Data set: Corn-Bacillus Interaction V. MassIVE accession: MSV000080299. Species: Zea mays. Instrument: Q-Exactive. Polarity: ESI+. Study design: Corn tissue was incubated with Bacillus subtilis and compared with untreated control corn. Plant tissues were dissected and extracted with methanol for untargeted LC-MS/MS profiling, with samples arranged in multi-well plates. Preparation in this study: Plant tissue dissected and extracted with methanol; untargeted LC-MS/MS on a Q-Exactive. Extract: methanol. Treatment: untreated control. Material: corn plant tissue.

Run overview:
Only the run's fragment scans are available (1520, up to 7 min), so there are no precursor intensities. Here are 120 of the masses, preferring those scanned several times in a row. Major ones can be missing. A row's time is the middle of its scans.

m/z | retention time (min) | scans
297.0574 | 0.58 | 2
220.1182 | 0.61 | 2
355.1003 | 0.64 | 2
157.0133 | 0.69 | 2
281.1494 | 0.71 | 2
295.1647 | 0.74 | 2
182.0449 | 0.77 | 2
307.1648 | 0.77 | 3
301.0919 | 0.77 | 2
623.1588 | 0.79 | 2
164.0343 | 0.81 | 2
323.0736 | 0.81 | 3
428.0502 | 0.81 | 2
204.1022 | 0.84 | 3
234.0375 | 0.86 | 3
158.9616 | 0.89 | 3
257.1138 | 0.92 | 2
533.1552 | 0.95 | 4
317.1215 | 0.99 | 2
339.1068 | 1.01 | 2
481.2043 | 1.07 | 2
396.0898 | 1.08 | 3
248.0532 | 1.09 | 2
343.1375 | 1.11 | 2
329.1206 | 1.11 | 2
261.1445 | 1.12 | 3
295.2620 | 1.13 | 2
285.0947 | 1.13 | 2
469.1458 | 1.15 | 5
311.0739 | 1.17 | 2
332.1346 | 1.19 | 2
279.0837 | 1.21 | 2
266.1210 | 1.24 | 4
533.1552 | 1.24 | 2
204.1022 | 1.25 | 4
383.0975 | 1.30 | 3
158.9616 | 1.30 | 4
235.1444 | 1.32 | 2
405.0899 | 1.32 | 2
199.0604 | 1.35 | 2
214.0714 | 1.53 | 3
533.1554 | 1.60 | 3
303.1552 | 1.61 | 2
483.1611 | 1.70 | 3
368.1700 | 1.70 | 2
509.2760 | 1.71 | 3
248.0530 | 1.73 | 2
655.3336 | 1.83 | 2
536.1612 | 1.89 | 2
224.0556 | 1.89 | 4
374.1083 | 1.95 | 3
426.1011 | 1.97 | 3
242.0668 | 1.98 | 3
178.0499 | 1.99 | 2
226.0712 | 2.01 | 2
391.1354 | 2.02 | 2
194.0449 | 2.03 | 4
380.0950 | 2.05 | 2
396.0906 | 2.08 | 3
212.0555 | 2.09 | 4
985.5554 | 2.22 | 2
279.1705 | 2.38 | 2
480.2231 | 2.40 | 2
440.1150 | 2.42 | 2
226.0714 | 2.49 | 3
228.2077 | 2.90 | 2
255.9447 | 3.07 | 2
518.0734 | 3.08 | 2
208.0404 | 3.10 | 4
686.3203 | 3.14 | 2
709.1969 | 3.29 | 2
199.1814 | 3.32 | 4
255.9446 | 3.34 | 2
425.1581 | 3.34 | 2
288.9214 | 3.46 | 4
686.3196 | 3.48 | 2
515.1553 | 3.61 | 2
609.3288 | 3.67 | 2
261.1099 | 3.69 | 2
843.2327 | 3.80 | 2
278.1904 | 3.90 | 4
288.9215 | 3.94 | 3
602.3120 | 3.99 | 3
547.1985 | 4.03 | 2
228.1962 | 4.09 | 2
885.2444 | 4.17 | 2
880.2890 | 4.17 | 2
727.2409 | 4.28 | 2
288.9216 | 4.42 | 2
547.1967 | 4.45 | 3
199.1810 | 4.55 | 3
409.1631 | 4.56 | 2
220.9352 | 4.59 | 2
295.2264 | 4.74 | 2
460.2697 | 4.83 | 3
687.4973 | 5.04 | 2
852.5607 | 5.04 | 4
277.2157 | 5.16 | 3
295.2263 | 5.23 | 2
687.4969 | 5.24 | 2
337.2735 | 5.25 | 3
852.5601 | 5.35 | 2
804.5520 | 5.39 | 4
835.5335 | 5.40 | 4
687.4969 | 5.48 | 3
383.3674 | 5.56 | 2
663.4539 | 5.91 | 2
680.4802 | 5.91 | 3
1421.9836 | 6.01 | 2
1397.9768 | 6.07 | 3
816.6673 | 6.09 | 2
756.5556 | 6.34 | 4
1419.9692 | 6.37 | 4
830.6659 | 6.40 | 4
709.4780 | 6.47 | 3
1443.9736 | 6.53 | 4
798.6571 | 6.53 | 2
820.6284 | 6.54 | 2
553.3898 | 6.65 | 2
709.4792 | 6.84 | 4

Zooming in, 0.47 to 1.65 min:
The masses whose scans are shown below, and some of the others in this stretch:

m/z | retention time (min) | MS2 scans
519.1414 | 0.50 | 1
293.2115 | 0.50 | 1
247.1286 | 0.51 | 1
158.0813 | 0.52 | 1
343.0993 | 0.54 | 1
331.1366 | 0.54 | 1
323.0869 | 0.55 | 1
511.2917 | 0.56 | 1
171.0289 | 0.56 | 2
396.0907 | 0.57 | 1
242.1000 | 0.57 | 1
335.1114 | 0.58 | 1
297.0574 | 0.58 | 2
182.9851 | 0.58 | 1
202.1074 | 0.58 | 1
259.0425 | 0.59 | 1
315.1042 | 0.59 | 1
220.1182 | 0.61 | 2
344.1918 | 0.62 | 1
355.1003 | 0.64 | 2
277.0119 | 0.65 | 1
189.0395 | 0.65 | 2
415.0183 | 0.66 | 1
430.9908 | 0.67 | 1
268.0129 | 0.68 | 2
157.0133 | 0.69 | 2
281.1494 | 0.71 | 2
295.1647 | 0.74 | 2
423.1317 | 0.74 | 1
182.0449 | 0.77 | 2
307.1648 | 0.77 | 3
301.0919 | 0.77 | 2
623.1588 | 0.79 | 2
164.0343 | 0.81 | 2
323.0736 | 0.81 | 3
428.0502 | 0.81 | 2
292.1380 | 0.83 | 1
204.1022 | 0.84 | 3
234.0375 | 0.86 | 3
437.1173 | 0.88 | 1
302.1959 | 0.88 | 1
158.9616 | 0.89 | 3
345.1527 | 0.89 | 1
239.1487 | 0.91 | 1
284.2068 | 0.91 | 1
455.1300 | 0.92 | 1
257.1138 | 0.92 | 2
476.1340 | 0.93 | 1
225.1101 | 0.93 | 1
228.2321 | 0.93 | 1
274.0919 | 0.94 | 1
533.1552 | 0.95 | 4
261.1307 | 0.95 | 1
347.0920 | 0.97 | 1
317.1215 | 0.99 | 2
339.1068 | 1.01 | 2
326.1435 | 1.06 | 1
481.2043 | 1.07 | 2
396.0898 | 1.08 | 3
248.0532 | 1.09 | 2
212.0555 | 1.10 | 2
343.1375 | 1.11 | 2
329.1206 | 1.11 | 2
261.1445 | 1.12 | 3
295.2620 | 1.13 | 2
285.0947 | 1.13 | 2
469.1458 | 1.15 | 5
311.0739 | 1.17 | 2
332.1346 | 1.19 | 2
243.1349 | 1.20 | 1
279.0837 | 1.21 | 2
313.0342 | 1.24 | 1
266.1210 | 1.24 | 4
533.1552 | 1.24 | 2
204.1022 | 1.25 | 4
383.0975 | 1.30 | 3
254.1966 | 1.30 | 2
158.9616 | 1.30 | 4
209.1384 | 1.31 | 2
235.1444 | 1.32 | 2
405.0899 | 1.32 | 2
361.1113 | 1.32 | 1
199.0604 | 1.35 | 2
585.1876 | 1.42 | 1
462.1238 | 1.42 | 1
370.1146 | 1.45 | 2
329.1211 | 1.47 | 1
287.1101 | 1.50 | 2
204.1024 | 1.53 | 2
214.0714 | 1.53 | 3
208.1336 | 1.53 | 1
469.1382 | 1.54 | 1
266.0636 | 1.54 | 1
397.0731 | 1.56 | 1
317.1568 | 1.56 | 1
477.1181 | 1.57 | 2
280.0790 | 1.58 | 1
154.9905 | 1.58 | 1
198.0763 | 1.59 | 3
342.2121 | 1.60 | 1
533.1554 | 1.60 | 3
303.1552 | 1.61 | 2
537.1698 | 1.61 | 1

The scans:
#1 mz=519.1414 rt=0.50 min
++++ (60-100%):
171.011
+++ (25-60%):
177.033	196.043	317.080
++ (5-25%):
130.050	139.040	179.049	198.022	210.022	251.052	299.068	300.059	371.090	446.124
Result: Ion C19H27N4O11S+, likely [M+H]+ of C19H26N4O11S; structure open. (p = 0.80).
Assigned peaks: 130.050: C5H8NO3+; 171.011: C7H7O3S+; 196.043: C9H10NO2S+; 198.022: C8H8NO3S+; 210.022: C9H8NO3S+; 300.059: C11H12N2O8+•; 317.080: C12H17N2O6S+; 371.090: C15H19N2O7S+; 446.124: C17H24N3O9S+ (loss of C2H3NO2)

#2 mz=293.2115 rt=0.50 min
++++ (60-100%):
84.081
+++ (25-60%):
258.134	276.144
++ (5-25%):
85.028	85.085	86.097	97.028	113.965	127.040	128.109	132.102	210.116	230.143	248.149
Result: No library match. No confident formula. By mass alone: 97.028 C5H5O2+, 86.097 C5H12N+, 85.028 C4H5O2+, 84.081 C5H10N+. Often a marker: 84.081 (lysine or pipecolate immonium); isomers are possible.

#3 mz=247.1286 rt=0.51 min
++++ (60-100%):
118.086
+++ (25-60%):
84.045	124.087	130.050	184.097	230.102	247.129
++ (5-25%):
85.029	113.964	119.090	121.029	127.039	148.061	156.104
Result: Ion C10H19N2O5+, likely [M+H]+ of C10H18N2O5; structure open. This scan alone may not settle the call. (p = 0.90).
Assigned peaks: 84.045: C4H6NO+; 85.029: C4H5O2+; 118.086: C5H12NO2+; 121.029: C7H5O2+; 127.039: C6H7O3+; 130.050: C5H8NO3+; 148.061: C5H10NO4+ (loss of C5H9NO); 184.097: C9H14NO3+ (loss of CH5NO2); 230.102: C10H16NO5+ (loss of NH3); 247.129: C10H19N2O5+ (precursor)
Candidates for C10H18N2O5 [M+H]+, with the chance of each: gamma-glutamylvaline, CC(C)C(NC(=O)CCC(N)C(=O)O)C(=O)O 0.19; 2-amino-5-[[(1S)-1-carboxybutyl]amino]-5-oxopentanoic acid, CCCC(NC(=O)CCC(N)C(=O)O)C(=O)O 0.13; none of these 0.68

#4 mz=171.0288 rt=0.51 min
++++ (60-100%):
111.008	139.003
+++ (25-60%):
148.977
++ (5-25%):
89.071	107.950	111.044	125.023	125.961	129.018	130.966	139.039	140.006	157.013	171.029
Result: Ion C7H7O5+, likely [M+H]+ of C7H6O5; structure open. (p = 0.83).
Assigned peaks: 111.008: C5H3O3+ (loss of C2H4O2); 125.023: C6H5O3+ (loss of CH2O2); 129.018: C5H5O4+ (loss of C2H2O); 157.013: C6H5O5+ (loss of CH2); 171.029: C7H7O5+ (precursor)
Candidates for C7H6O5 [M+H]+, with the chance of each: methyl 2-(2,5-dioxofuran-3-yl)acetate, COC(=O)CC1=CC(=O)OC1=O 0.35; none of these 0.65

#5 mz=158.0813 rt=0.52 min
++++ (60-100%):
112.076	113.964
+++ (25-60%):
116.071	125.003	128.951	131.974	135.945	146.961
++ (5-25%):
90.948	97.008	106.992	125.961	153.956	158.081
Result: Ion C7H12NO3+, likely [M+H]+ of C7H11NO3; structure open. Much of the strong signal is not assigned to this ion.

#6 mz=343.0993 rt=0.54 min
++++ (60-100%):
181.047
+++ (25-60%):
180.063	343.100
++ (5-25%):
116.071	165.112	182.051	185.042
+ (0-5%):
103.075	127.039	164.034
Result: Tentative composition C13H20NaO9+. (p = 0.65).
Assigned peaks: 103.075: C5H11O2+; 165.112: C7H17O4+; 181.047: C7H10NaO4+; 185.042: C6H10NaO5+; 343.100: C13H20NaO9+ (precursor)

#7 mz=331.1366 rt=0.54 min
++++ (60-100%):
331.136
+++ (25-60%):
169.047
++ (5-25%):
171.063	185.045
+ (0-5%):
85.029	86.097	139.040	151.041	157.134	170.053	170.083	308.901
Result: Tentative composition C13H24NaO8+. (p = 0.51).
Assigned peaks: 85.029: C4H5O2+; 169.047: C6H10NaO4+; 171.063: C6H12NaO4+; 331.136: C13H24NaO8+ (precursor)

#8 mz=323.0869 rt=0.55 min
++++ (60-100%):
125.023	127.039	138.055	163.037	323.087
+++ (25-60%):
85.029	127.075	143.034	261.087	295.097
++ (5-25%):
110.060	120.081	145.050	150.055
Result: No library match. No confident formula. By mass alone: 138.055 C7H8NO2+, 127.039 C6H7O3+, 125.023 C6H5O3+, 120.081 C8H10N+, 110.060 C6H8NO+, 85.029 C4H5O2+. Often a marker: 120.081 (phenylalanine immonium); isomers are possible.

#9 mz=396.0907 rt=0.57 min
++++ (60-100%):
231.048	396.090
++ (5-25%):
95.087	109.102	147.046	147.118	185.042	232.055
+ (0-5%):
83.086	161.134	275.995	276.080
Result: Tentative composition C15H19NNaO10+. This scan alone may not settle the call. (p = 0.83).
Assigned peaks: 95.087: C7H11+; 185.042: C6H10NaO5+; 231.048: C7H12NaO7+; 396.090: C15H19NNaO10+ (precursor)
Candidates for C15H19NO10 [M+Na]+, with the chance of each: DIMBOA + O-Hex, COc1ccc2c(c1)OC(OC1OC(CO)C(O)C(O)C1O)C(=O)N2O 0.26; none of these 0.74

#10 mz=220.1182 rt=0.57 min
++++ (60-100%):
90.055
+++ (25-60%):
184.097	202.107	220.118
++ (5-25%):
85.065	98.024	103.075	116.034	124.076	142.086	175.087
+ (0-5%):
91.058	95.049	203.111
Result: Putatively pantothenic acid (C9H17NO5, [M+H]+): CC(C)(CO)C(O)C(=O)NCCC(=O)O. Class: Organic oxygen compounds / Organooxygen compounds.
Assigned peaks: 85.065: C5H9O+; 90.055: C3H8NO2+; 95.049: C6H7O+; 98.024: C4H4NO2+; 103.075: C5H11O2+ from *C(O)C(C)(C)CO; 116.034: C4H6NO3+ from *C(=O)NCCC(=O)O; 124.076: C7H10NO+; 142.086: C7H12NO2+ (loss of C2H6O3); 184.097: C9H14NO3+ (loss of 2 H2O); 202.107: C9H16NO4+ (loss of H2O); 220.118: C9H18NO5+ (precursor)

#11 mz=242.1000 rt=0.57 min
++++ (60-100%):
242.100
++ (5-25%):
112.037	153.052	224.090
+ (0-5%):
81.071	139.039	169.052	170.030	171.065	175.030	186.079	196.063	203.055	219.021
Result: Comes out with scan 10, and the two masses fit one molecule, C9H17NO5, as [M+H]+ there and [M+Na]+ here. [M+Na]+ of C9H17NO5, probably pantothenic acid, CC(C)(CO)C(O)C(=O)NCCC(=O)O. (p = 0.81).
Assigned peaks: 81.071: C6H9+; 112.037: C3H7NNaO2+; 139.039: C7H7O3+; 153.052: C6H10NaO3+ (loss of C3H7NO2); 171.065: C8H11O4+; 224.090: C9H15NNaO4+ (loss of H2O); 242.100: C9H17NNaO5+ (precursor)
Candidates for C9H17NO5 [M+Na]+, with the chance of each: pantothenic acid, CC(C)(CO)C(O)C(=O)NCCC(=O)O 0.81; none of these 0.19

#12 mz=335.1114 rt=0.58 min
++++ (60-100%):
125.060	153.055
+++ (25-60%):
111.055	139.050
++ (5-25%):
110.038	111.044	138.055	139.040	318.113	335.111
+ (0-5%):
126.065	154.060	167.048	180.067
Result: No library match. No confident formula. By mass alone: 153.055 C8H9O3+, 139.050 C6H7N2O2+, 138.055 C7H8NO2+, 125.060 C7H9O2+, 111.055 C5H7N2O+, 111.044 C6H7O2+.

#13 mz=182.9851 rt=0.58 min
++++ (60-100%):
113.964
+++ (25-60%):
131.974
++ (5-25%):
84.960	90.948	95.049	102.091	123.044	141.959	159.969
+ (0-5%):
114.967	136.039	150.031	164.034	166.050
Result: Reads as inorganic or metal-containing ion. (p = 0.80)

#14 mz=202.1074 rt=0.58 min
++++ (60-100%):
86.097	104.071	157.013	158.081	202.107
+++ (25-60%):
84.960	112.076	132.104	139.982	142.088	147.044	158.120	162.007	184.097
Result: Ion C9H16NO4+, likely [M+H]+ of C9H15NO4; structure open.

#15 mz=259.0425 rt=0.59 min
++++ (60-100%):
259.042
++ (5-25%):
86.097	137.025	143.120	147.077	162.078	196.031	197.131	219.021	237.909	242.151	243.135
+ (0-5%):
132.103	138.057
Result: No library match. No confident formula.

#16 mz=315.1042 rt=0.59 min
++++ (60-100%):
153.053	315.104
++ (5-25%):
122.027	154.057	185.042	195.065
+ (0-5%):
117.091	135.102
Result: Tentative composition C12H20NaO8+. This scan alone may not settle the call. (p = 0.72).
Assigned peaks: 117.091: C6H13O2+; 135.102: C6H15O3+; 153.053: C6H10NaO3+; 185.042: C6H10NaO5+; 195.065: C10H11O4+; 315.104: C12H20NaO8+ (precursor)

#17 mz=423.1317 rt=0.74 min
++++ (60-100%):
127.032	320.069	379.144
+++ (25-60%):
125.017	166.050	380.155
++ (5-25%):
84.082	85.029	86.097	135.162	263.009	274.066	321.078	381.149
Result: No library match. No confident formula. By mass alone: 86.097 C5H12N+, 84.082 C5H10N+.

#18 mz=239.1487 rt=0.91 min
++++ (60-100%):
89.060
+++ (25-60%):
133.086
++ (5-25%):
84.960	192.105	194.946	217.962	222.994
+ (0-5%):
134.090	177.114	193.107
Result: [M+H]+ of C10H22O6; a weak lead is pentaethylene glycol, OCCOCCOCCOCCOCCO or something close to it. This scan alone may not settle the call. (p = 0.54).
Assigned peaks: 89.060: C4H9O2+; 133.086: C6H13O3+
Candidates for C10H22O6 [M+H]+, with the chance of each: pentaethylene glycol, OCCOCCOCCOCCOCCO 0.46; none of these 0.54

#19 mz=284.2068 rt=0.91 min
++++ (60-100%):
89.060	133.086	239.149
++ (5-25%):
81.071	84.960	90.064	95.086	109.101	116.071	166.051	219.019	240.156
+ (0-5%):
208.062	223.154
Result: [M+NH4]+ of C12H26O6; best candidate, uncertain: 3,6,9,12,15-Pentaoxaheptadecan-1-ol, CCOCCOCCOCCOCCOCCO. (p = 0.53).
Assigned peaks: 81.071: C6H9+; 89.060: C4H9O2+; 95.086: C7H11+; 109.101: C8H13+; 133.086: C6H13O3+; 223.154: C10H23O5+ (loss of C2H7NO); 239.149: C10H23O6+ (loss of C2H7N)
Candidates for C12H26O6 [M+NH4]+, with the chance of each: 3,6,9,12,15-Pentaoxaheptadecan-1-ol, CCOCCOCCOCCOCCOCCO 0.53; none of these 0.47

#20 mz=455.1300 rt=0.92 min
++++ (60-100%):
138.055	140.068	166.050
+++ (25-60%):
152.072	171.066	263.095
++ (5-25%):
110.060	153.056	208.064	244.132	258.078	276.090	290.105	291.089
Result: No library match. No confident formula. By mass alone: 138.055 C7H8NO2+, 110.060 C6H8NO+.

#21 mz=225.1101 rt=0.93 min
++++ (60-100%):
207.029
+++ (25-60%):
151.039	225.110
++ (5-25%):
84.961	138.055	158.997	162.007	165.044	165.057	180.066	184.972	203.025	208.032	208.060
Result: Tentative composition C10H18NaO4+. This scan alone may not settle the call. Much of the strong signal is not assigned to this ion.

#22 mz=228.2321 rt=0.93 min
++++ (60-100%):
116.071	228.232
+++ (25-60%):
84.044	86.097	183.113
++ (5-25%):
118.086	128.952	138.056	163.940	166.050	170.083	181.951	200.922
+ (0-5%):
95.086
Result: Tentative composition C14H30NO+. This scan alone may not settle the call. Much of the strong signal is not assigned to this ion.

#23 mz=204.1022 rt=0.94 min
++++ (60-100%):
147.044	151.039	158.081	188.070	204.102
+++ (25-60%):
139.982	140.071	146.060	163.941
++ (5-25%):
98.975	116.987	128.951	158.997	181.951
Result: Tentative composition C12H14NO2+. This scan alone may not settle the call. Much of the strong signal is not assigned to this ion.

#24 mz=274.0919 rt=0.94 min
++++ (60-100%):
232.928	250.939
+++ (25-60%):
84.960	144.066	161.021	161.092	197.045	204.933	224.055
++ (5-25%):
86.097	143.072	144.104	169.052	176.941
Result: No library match. No confident formula. By mass alone: 144.066 C6H10NO3+, 86.097 C5H12N+. Often a marker: 86.097 (leucine or isoleucine immonium); isomers are possible.

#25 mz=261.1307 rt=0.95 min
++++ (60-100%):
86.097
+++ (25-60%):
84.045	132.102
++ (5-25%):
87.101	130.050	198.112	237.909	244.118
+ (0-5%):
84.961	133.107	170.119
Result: Comes out with scan 18, and together they fit one molecule, C10H22O6, as [M+H]+ there and [M+Na]+ here. From this scan alone: Reads as inorganic or metal-containing ion. This scan alone may not settle the call. (p = 0.78)

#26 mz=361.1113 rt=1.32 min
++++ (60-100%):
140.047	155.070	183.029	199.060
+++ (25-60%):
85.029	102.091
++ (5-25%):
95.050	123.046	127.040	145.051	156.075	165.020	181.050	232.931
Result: Glucosyringic acid, COc1cc(C(=O)O)cc(OC)c1OC1OC(CO)C(O)C(O)C1O or a close isomer (C15H20O10, [M+H]+). (p = 0.90).
Assigned peaks: 85.029: C4H5O2+; 95.050: C6H7O+; 140.047: C7H8O3+•; 155.070: C8H11O3+; 181.050: C9H9O4+; 183.029: C8H7O5+; 199.060: C9H11O5+
Candidates for C15H20O10 [M+H]+, with the chance of each: Glucosyringic acid, COc1cc(C(=O)O)cc(OC)c1OC1OC(CO)C(O)C(O)C1O 0.43; Benzoic acid + 1O, 2MeO, O-Hex, COc1cc(C(=O)OC2OC(CO)C(O)C(O)C2O)cc(OC)c1O 0.06; COc1cc(C(=O)OC2OC(CO)C(O)C(O)C2O)cc(O)c1OC 0.03; none of these 0.48

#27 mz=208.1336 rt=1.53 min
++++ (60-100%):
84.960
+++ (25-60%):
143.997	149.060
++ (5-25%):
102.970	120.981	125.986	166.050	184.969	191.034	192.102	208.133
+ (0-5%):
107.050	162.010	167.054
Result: Tentative composition C12H18NO2+. Much of the strong signal is not assigned to this ion.

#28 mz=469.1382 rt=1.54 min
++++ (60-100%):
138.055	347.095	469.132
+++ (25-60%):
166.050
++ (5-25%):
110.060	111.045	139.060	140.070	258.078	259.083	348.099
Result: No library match. No confident formula. By mass alone: 138.055 C7H8NO2+, 110.060 C6H8NO+.

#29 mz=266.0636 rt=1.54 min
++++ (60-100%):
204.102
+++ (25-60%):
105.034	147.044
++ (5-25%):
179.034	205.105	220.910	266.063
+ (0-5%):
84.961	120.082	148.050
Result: Tentative composition C10H13NNaO6+. Another ion of the same compound would help confirm this. Much of the strong signal is not assigned to this ion.

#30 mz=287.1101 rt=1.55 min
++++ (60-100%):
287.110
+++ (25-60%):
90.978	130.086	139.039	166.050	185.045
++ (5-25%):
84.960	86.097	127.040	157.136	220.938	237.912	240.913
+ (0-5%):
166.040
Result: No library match. No confident formula. By mass alone: 130.086 C6H12NO2+.

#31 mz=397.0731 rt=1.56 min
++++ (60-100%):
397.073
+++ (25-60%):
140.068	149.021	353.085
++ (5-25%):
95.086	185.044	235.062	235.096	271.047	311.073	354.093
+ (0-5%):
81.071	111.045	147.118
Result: Ion C15H18NaO11+, likely [M+Na]+ of C15H18O11; structure open. (p = 0.95).
Assigned peaks: 81.071: C6H9+; 95.086: C7H11+; 111.045: C6H7O2+; 149.021: C6H6NaO3+; 185.044: C8H9O5+; 235.096: C13H15O4+; 311.073: C12H16NaO8+ (loss of C3H2O3); 353.085: C14H18NaO9+ (loss of CO2); 397.073: C15H18NaO11+ (precursor)
Candidates for C15H18O11 [M+Na]+, with the chance of each: Cc1occc(=O)c1OC1OC(COC(=O)CC(=O)O)C(O)C(O)C1O (in silico) 0.17; Cc1cc(OC2OC(COC(=O)CC(=O)O)C(O)C(O)C2O)cc(=O)o1 (in silico) 0.03; none of these 0.80

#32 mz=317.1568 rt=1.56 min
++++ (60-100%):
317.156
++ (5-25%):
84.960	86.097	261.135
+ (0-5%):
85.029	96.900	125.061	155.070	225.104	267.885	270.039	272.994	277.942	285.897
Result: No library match. No confident formula. By mass alone: 86.097 C5H12N+, 85.029 C4H5O2+. Often a marker: 86.097 (leucine or isoleucine immonium); isomers are possible.

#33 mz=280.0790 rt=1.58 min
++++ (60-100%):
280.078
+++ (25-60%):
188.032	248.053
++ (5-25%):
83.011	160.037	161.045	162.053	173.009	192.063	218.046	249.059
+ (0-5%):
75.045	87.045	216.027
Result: Tentative composition C11H15NNaO6+. This scan alone may not settle the call. (p = 0.76).
Assigned peaks: 75.045: C3H7O2+; 83.011: C2H4NaO2+; 87.045: C4H7O2+; 160.037: C7H7NNaO2+; 161.045: C6H9O5+; 162.053: C7H9NNaO2+; 173.009: C6H5O6+; 188.032: C8H7NNaO3+ (loss of C3H8O3); 192.063: C8H11NNaO3+ (loss of C3H4O3); 248.053: C10H11NNaO5+ (loss of CH4O); 280.078: C11H15NNaO6+ (precursor)

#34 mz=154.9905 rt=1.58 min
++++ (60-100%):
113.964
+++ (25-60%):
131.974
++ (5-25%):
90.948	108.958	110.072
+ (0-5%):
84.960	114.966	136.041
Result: Reads as inorganic or metal-containing ion. (p = 0.80)

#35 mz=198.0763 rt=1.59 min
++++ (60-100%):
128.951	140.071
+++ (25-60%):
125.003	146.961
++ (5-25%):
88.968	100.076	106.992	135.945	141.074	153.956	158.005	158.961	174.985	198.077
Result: Tentative composition C9H12NO4+. This scan alone may not settle the call. Much of the strong signal is not assigned to this ion.

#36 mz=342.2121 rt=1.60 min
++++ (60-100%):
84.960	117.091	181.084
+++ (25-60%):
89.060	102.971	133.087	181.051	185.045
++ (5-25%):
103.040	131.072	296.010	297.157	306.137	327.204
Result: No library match. No confident formula. By mass alone: 117.091 C6H13O2+, 89.060 C4H9O2+. Often a marker: 89.060 (polyethylene glycol unit); isomers are possible.

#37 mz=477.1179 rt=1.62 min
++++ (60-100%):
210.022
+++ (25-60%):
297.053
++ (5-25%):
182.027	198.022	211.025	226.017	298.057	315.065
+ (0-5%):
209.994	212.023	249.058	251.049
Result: Ion C18H25N2O11S+, likely [M+H]+ of C18H24N2O11S; structure open. (p = 0.74).
Assigned peaks: 182.027: C8H8NO2S+; 198.022: C8H8NO3S+; 210.022: C9H8NO3S+; 226.017: C9H8NO4S+; 251.049: C11H11N2O3S+; 297.053: C12H13N2O5S+; 315.065: C12H15N2O6S+

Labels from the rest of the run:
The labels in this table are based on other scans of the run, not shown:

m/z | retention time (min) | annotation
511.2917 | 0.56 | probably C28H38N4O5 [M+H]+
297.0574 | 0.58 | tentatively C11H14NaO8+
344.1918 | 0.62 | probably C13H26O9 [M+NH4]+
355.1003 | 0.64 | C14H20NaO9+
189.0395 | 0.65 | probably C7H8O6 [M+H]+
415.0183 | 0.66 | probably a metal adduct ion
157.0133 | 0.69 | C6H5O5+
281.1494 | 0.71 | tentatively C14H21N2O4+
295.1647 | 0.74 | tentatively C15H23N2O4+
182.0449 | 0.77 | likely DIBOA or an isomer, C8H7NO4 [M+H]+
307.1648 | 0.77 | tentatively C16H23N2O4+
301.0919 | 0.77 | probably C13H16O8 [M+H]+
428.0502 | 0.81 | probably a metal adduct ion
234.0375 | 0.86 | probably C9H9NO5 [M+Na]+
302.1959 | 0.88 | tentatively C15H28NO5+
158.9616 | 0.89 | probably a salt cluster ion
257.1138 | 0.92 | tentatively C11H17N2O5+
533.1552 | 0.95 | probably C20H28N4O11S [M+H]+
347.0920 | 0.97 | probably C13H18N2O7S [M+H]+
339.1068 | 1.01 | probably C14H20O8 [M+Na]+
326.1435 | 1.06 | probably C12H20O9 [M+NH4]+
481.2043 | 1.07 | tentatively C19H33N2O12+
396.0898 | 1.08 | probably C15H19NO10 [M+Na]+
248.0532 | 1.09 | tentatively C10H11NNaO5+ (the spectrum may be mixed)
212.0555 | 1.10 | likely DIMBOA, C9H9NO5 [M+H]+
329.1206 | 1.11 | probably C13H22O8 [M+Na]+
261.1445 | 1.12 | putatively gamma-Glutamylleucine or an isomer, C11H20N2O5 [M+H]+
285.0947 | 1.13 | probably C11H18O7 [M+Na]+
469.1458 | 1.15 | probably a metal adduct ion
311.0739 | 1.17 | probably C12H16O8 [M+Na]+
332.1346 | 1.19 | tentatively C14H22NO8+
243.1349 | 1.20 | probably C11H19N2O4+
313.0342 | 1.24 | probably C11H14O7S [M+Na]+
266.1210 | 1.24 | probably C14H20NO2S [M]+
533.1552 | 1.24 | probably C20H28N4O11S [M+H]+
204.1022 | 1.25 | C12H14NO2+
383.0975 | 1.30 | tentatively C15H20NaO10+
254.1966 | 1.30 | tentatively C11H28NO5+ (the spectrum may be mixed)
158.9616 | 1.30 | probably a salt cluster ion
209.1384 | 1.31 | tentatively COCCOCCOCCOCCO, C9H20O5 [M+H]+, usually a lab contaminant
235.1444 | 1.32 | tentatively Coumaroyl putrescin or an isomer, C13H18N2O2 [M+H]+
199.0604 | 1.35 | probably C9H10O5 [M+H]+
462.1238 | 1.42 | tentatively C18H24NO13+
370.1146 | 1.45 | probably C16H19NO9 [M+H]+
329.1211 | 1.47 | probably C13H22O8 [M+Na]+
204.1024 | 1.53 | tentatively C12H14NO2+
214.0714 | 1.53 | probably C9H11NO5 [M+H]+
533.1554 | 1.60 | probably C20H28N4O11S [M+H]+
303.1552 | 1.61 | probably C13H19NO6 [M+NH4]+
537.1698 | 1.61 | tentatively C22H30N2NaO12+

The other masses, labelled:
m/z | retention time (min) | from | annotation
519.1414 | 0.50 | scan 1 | probably C19H26N4O11S [M+H]+
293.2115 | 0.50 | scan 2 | unknown
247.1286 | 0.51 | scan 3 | probably C10H18N2O5 [M+H]+
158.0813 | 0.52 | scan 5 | probably C7H11NO3 [M+H]+ (the spectrum may be mixed)
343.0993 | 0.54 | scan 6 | tentatively C13H20NaO9+
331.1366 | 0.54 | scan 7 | tentatively C13H24NaO8+
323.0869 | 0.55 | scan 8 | unknown
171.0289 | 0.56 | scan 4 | probably C7H6O5 [M+H]+
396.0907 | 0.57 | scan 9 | tentatively C15H19NNaO10+
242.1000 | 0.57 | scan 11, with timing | probably [M+Na]+ of the molecule that gives 220.1182 (putatively pantothenic acid)
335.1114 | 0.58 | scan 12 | unknown
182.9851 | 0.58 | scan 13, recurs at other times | probably an inorganic or metal-containing ion (perhaps background, or a peak's tail)
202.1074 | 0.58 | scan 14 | probably C9H15NO4 [M+H]+
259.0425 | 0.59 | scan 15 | unknown
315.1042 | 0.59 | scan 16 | tentatively C12H20NaO8+
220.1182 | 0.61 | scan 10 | putatively pantothenic acid, C9H17NO5 [M+H]+
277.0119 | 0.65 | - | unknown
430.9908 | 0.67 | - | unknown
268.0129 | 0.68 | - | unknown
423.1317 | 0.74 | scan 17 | unknown
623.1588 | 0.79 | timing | probably [2M+Na]+ of the molecule that gives 301.0919 (C13H16O8)
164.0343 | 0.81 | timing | probably [M+H-H2O]+ of the molecule that gives 182.0449 (likely DIBOA or an isomer)
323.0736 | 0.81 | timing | probably [M+Na]+ of the molecule that gives 301.0919 (C13H16O8)
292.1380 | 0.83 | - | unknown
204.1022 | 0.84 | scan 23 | tentatively C12H14NO2+ (the spectrum may be mixed)
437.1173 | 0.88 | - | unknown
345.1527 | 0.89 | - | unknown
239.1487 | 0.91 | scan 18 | tentatively pentaethylene glycol or an isomer, C10H22O6 [M+H]+, usually a lab contaminant
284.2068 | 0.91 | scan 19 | tentatively 3,6,9,12,15-Pentaoxaheptadecan-1-ol, C12H26O6 [M+NH4]+, usually a lab contaminant
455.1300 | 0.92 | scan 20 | unknown
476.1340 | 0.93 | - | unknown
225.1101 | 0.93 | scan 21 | tentatively C10H18NaO4+ (the spectrum may be mixed)
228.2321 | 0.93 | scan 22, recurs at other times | tentatively C14H30NO+ (the spectrum may be mixed) (perhaps background, or a peak's tail)
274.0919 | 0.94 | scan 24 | unknown
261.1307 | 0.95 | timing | probably [M+Na]+ of the molecule that gives 239.1487 (tentatively pentaethylene glycol or an isomer), usually a lab contaminant
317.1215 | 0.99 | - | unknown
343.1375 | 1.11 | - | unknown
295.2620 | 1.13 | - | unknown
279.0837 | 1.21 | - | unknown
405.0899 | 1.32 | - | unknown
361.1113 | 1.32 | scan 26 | Glucosyringic acid or an isomer, C15H20O10 [M+H]+
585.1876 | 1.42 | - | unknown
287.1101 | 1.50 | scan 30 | unknown
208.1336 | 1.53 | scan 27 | tentatively C12H18NO2+ (the spectrum may be mixed)
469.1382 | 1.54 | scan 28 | unknown
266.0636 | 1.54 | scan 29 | tentatively C10H13NNaO6+ (the spectrum may be mixed)
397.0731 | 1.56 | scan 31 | probably C15H18O11 [M+Na]+
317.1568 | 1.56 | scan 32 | unknown
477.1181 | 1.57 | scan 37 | probably C18H24N2O11S [M+H]+
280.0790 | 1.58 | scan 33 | tentatively C11H15NNaO6+
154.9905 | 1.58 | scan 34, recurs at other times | probably an inorganic or metal-containing ion (perhaps background, or a peak's tail)
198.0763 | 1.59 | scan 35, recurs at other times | tentatively C9H12NO4+ (the spectrum may be mixed) (perhaps background, or a peak's tail)
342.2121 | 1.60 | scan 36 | unknown

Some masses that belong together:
- At 0.61 min, 2 masses probably come from one molecule, putatively pantothenic acid (C9H17NO5): 220.1182 [M+H]+ and 242.1000 [M+Na]+.
- At 0.77 min, 2 masses probably come from one molecule, likely DIBOA or an isomer (C8H7NO4): 182.0449 [M+H]+ and 164.0343 [M+H-H2O]+.
- At 0.77 min, 3 masses probably come from one molecule, C13H16O8: 301.0919 [M+H]+, 323.0736 [M+Na]+ and 623.1588 [2M+Na]+.
- At 0.91 min, 2 masses probably come from one molecule, tentatively pentaethylene glycol or an isomer (C10H22O6), usually a lab contaminant: 239.1487 [M+H]+ and 261.1307 [M+Na]+.